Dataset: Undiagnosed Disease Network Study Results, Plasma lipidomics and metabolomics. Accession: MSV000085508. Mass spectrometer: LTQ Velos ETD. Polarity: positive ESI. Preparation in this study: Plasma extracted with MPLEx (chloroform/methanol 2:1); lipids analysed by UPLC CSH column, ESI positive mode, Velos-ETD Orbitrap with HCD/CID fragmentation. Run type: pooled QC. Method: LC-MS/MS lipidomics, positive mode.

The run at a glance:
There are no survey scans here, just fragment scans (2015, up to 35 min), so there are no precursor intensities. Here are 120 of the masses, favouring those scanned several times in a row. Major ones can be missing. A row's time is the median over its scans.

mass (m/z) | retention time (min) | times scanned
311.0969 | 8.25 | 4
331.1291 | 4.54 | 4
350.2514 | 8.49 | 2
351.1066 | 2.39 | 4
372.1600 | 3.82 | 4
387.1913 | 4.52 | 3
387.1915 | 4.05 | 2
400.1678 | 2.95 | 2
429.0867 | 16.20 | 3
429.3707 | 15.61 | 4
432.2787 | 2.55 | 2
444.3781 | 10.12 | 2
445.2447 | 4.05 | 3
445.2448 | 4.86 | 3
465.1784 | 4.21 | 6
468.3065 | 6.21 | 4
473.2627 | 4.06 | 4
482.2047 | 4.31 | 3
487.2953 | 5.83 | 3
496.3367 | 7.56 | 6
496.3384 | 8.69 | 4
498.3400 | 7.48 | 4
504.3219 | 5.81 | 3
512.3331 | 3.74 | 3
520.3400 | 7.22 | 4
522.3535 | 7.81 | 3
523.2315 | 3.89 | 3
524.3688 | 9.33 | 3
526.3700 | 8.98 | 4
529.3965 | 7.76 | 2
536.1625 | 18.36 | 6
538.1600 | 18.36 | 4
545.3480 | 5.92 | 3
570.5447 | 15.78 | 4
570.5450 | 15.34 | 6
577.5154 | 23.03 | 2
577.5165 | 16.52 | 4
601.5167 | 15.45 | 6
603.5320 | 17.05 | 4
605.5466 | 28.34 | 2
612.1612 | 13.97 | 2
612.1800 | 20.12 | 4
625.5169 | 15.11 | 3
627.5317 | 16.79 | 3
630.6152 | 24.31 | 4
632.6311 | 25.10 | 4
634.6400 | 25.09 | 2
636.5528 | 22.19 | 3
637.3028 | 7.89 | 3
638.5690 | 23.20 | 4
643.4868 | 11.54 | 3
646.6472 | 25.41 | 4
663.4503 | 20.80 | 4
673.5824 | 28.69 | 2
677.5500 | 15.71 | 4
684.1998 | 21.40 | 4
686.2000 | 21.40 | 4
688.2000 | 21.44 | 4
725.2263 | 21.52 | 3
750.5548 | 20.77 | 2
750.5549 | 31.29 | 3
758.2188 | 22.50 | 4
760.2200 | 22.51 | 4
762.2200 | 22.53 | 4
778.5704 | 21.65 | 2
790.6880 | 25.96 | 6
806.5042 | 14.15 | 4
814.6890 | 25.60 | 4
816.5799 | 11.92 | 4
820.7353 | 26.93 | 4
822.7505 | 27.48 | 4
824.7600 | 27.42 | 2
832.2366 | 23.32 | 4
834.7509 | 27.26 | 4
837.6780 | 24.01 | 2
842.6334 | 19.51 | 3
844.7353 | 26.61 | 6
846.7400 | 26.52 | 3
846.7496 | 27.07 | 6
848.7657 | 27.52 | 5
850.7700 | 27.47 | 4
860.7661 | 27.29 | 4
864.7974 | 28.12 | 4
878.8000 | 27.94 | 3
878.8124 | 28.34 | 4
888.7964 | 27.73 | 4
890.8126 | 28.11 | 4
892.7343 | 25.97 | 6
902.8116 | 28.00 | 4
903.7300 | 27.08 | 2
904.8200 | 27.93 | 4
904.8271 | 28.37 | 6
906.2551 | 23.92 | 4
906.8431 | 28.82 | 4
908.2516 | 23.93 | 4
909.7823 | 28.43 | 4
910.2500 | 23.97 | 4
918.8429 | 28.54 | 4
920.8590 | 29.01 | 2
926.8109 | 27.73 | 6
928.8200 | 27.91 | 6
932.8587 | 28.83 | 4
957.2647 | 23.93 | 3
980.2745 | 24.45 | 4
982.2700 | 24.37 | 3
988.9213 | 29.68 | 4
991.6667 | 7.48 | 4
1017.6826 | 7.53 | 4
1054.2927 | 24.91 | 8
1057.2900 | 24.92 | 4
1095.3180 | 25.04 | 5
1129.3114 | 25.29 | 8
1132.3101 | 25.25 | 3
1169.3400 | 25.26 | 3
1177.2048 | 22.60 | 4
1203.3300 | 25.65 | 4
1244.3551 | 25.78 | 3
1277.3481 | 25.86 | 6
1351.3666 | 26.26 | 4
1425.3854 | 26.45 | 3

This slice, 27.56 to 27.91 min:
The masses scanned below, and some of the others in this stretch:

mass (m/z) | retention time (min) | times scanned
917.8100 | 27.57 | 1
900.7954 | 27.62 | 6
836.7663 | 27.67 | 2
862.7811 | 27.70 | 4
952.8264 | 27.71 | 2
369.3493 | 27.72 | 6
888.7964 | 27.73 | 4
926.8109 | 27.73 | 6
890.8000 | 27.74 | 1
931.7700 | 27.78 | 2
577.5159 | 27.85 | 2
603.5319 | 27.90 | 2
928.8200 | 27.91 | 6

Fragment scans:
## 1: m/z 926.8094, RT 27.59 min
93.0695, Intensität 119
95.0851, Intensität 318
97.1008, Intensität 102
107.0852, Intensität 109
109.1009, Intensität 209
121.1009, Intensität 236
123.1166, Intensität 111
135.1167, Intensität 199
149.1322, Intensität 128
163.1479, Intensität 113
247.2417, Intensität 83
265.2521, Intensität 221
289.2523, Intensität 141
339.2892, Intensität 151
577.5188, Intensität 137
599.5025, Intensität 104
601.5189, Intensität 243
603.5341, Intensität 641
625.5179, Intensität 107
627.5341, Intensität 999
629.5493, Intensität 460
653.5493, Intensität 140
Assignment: Level 3: TG 56:5 | C59H104O6 | [M+NH4]+. Only the total of carbons and double bonds is known.
Fragment ions: 653.5493 C43H73O4+; 629.5493 C41H73O4+; 627.5341 C41H71O4+; 625.5179 C41H69O4+; 603.5341 C39H71O4+; 601.5189 C39H69O4+; 599.5025 C39H67O4+; 577.5188 C37H69O4+; 339.2892 C21H39O3+; 289.2523 C20H33O+; 265.2521 C18H33O+; 247.2417 C18H31+; 163.1479 C12H19+; 149.1322 C11H17+; 135.1167 C10H15+; 123.1166 C9H15+; 121.1009 C9H13+; 109.1009 C8H13+; 107.0852 C8H11+; 97.1008 C7H13+; 95.0851 C7H11+; 93.0695 C7H9+

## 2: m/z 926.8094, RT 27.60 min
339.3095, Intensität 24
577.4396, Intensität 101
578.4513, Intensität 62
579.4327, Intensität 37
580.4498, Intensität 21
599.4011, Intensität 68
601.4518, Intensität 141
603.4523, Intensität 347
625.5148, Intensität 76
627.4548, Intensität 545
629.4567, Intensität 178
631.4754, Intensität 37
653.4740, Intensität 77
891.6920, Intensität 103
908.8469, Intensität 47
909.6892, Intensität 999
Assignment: Ion formula probably C59H108NO6+. Much of the strong signal is not assigned to this ion.

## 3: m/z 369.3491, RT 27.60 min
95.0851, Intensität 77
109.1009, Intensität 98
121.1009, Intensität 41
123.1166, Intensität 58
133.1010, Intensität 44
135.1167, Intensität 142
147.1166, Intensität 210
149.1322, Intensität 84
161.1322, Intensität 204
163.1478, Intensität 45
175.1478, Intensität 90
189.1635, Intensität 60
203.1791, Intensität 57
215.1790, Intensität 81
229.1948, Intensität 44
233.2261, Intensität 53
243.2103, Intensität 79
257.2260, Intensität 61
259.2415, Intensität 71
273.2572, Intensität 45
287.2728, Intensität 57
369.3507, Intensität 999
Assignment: The ion is C27H45+.
Fragment ions: 369.3507 C27H45+ precursor; 287.2728 C21H35+ loss of C6H10; 273.2572 C20H33+ loss of C7H12; 259.2415 C19H31+; 257.2260 C19H29+; 243.2103 C18H27+; 233.2261 C17H29+; 229.1948 C17H25+; 215.1790 C16H23+; 203.1791 C15H23+; 189.1635 C14H21+; 175.1478 C13H19+; 163.1478 C12H19+; 161.1322 C12H17+; 149.1322 C11H17+; 147.1166 C11H15+; 135.1167 C10H15+; 133.1010 C10H13+; 123.1166 C9H15+; 121.1009 C9H13+; 109.1009 C8H13+; 95.0851 C7H11+

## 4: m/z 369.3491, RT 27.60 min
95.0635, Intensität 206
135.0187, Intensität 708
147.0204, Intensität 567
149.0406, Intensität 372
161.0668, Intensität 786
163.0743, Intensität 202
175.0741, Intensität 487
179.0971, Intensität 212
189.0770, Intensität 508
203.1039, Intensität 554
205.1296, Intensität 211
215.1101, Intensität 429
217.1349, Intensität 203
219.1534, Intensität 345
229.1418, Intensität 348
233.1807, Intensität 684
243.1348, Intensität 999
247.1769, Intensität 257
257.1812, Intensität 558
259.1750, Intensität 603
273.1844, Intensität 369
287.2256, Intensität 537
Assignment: The ion is C27H45+. A better scan would help confirm this. Much of the strong signal is not assigned to this ion.

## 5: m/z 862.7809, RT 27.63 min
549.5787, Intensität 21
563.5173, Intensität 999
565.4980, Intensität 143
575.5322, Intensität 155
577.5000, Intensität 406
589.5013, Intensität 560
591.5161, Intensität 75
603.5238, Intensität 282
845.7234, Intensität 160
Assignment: Ion formula probably C54H104NO6+.

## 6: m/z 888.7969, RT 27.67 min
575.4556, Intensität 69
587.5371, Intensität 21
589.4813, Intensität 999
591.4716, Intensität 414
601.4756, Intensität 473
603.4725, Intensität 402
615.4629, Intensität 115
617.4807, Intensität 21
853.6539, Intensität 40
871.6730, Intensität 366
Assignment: Ion formula probably C56H106NO6+. A better scan would help confirm this. Much of the strong signal is not assigned to this ion.

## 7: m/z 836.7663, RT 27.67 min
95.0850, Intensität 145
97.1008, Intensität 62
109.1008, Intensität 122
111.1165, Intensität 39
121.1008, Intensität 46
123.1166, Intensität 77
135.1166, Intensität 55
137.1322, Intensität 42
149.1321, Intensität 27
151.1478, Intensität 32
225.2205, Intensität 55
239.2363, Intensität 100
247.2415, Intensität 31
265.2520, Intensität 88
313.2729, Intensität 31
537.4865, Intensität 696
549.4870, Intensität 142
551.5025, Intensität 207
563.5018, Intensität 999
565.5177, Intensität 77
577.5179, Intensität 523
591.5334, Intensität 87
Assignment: [M+NH4]+ of TG 49:1, C52H98O6 (rule-based lipid annotation). Only the total of carbons and double bonds is known.
Fragment ions: 591.5334 C38H71O4+; 577.5179 C37H69O4+; 565.5177 C36H69O4+; 563.5018 C36H67O4+; 551.5025 C35H67O4+; 549.4870 C35H65O4+; 537.4865 C34H65O4+; 265.2520 C18H33O+; 239.2363 C16H31O+; 225.2205 C15H29O+; 137.1322 C10H17+; 135.1166 C10H15+; 123.1166 C9H15+; 121.1008 C9H13+; 109.1008 C8H13+; 97.1008 C7H13+; 95.0850 C7H11+

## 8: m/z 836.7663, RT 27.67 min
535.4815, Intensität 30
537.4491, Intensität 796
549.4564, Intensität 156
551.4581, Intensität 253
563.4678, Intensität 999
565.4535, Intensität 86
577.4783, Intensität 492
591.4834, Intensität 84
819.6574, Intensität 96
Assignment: The ion is C52H102NO6+. A better scan would help confirm this. Much of the strong signal is not assigned to this ion.

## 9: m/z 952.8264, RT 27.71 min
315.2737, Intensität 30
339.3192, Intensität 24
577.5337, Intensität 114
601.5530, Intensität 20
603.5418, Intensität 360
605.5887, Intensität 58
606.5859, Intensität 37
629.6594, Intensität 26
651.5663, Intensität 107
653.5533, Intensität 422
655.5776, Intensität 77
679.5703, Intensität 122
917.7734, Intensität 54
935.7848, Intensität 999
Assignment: The ion is C61H110NO6+.

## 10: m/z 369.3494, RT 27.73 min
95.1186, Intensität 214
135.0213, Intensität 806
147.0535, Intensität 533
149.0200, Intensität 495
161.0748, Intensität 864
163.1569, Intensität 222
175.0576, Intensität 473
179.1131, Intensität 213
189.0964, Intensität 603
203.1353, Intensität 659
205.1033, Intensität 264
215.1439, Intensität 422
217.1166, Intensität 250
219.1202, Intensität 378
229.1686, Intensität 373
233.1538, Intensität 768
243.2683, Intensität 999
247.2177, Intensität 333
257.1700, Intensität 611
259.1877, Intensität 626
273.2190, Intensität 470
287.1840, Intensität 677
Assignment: Ion formula probably C27H45+. A better scan would help confirm this. Much of the strong signal is not assigned to this ion.

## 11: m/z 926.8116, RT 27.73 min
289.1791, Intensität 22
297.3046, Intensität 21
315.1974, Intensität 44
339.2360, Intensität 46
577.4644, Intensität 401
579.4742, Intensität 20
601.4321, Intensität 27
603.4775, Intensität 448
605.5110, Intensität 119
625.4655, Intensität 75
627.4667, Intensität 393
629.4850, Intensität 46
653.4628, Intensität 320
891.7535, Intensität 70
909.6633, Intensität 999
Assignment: Ion formula probably C59H108NO6+. Much of the strong signal is not assigned to this ion.

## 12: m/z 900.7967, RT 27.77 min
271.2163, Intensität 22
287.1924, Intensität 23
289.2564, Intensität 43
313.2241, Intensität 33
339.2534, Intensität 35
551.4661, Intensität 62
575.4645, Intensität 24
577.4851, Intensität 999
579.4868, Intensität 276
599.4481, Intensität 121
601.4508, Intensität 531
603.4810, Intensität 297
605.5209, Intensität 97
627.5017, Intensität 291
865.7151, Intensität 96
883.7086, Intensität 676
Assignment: Ion formula probably C57H106NO6+. Much of the strong signal is not assigned to this ion.

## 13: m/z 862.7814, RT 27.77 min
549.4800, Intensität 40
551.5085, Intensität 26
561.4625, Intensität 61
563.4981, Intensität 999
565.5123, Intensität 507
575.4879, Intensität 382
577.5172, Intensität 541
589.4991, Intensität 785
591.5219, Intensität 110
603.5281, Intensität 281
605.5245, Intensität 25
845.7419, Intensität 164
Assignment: The ion is C54H104NO6+.

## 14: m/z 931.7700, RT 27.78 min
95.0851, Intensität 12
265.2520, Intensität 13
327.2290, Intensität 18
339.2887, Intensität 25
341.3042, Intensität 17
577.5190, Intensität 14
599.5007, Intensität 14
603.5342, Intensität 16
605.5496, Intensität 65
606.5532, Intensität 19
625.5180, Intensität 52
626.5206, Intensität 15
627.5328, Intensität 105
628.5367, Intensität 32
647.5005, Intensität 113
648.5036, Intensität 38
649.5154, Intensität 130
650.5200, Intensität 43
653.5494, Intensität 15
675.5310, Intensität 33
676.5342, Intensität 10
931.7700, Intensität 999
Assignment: C59H104NaO6+; most likely C59H104O6 as [M+Na]+. No structure assigned. Likely class: Glycerolipids.
Fragment ions: 931.7700 C59H104NaO6+ precursor; 675.5310 C43H72NaO4+; 653.5494 C43H73O4+; 647.5005 C41H68NaO4+; 625.5180 C41H69O4+; 605.5496 C39H73O4+; 603.5342 C39H71O4+; 577.5190 C37H69O4+; 341.3042 C21H41O3+; 339.2887 C21H39O3+; 327.2290 C20H32NaO2+; 265.2520 C18H33O+; 95.0851 C7H11+

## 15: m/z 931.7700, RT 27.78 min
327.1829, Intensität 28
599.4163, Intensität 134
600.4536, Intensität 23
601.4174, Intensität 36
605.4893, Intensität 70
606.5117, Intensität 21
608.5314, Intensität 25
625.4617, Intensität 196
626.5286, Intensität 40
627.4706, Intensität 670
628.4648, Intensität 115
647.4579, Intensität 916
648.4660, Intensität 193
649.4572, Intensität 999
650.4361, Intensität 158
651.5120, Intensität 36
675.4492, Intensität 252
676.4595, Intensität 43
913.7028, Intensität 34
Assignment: The ion is C59H104NaO6+. A better scan would help confirm this.

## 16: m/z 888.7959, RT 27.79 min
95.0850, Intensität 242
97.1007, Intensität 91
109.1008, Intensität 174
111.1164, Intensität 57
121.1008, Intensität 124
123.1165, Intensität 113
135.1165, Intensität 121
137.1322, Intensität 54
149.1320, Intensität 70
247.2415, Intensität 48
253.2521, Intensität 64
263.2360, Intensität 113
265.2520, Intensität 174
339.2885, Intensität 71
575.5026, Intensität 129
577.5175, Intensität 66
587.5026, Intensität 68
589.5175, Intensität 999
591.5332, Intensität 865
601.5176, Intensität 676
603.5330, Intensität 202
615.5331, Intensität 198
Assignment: [M+NH4]+ of TG 53:3, C56H102O6 (rule-based lipid annotation).
Fragment ions: 615.5331 C40H71O4+; 603.5330 C39H71O4+; 601.5176 C39H69O4+; 591.5332 C38H71O4+; 589.5175 C38H69O4+; 587.5026 C38H67O4+; 577.5175 C37H69O4+; 575.5026 C37H67O4+; 339.2885 C21H39O3+; 265.2520 C18H33O+; 263.2360 C18H31O+; 253.2521 C17H33O+; 247.2415 C18H31+; 149.1320 C11H17+; 137.1322 C10H17+; 135.1165 C10H15+; 123.1165 C9H15+; 121.1008 C9H13+; 111.1164 C8H15+; 109.1008 C8H13+; 97.1007 C7H13+; 95.0850 C7H11+

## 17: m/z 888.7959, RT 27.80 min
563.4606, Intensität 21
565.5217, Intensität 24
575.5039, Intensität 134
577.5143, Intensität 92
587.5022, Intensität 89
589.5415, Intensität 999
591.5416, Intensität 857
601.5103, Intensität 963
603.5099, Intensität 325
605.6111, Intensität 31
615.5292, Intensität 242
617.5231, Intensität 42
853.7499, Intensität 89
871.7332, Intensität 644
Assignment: The ion is C56H106NO6+.

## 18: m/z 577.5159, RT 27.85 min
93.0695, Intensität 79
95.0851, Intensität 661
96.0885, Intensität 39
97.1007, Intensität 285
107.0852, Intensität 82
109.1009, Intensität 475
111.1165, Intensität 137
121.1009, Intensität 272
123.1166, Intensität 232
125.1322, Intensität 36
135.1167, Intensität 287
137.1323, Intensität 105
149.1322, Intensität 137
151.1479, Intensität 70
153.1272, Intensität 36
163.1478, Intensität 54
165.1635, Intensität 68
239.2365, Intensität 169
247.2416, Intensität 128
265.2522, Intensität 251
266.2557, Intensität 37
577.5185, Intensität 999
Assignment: The ion is C37H69O4+. Likely class: Glycerolipids.
Fragment ions: 577.5185 C37H69O4+ precursor; 265.2522 C18H33O+; 247.2416 C18H31+; 239.2365 C16H31O+; 165.1635 C12H21+; 163.1478 C12H19+; 153.1272 C10H17O+; 151.1479 C11H19+; 149.1322 C11H17+; 137.1323 C10H17+; 135.1167 C10H15+; 125.1322 C9H17+; 123.1166 C9H15+; 121.1009 C9H13+; 111.1165 C8H15+; 109.1009 C8H13+; 107.0852 C8H11+; 97.1007 C7H13+; 95.0851 C7H11+; 93.0695 C7H9+

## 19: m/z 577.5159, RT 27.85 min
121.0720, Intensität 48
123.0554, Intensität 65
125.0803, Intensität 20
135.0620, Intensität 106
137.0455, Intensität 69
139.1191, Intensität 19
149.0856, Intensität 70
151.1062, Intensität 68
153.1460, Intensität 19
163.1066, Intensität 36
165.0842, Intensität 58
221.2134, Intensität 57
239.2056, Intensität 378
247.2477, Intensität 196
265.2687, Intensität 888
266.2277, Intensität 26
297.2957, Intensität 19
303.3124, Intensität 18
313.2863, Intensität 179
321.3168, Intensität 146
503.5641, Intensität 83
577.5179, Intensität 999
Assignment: The ion is C37H69O4+. A better scan would help confirm this. Much of the strong signal is not assigned to this ion.

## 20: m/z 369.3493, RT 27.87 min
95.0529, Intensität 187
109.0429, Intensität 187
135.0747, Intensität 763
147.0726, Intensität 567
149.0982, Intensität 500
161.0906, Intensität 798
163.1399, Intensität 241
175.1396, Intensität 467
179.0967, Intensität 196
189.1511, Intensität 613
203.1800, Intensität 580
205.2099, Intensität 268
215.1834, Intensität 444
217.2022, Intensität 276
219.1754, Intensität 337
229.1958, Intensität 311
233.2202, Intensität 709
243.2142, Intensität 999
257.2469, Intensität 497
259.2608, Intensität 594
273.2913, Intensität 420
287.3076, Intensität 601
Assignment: The ion is C27H45+. A better scan would help confirm this. Much of the strong signal is not assigned to this ion.

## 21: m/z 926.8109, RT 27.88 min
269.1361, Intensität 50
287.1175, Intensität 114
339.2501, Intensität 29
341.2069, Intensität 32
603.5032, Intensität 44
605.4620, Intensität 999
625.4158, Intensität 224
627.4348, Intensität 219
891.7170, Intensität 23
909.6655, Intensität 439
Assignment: Ion formula probably C59H108NO6+.
Fragment ions: 605.4620 C36H63NO6+•

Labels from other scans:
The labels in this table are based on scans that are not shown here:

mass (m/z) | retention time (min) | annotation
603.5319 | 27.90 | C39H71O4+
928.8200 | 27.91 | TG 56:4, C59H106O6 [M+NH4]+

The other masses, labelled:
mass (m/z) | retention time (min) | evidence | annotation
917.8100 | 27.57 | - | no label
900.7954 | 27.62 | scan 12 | tentatively C57H106NO6+ (the spectrum may be mixed)
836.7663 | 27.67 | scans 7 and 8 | TG 49:1, C52H98O6 [M+NH4]+
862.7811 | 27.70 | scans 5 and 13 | tentatively C54H104NO6+
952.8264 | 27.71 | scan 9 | probably C61H110NO6+
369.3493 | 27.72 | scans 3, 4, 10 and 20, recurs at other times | C27H45+ (perhaps background, or a peak's tail)
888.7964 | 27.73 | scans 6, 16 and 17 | TG 53:3, C56H102O6 [M+NH4]+
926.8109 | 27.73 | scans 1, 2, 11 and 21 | TG 56:5, C59H104O6 [M+NH4]+
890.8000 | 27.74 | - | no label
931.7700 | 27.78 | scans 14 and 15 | probably C59H104O6 [M+Na]+
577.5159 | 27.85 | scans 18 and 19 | C37H69O4+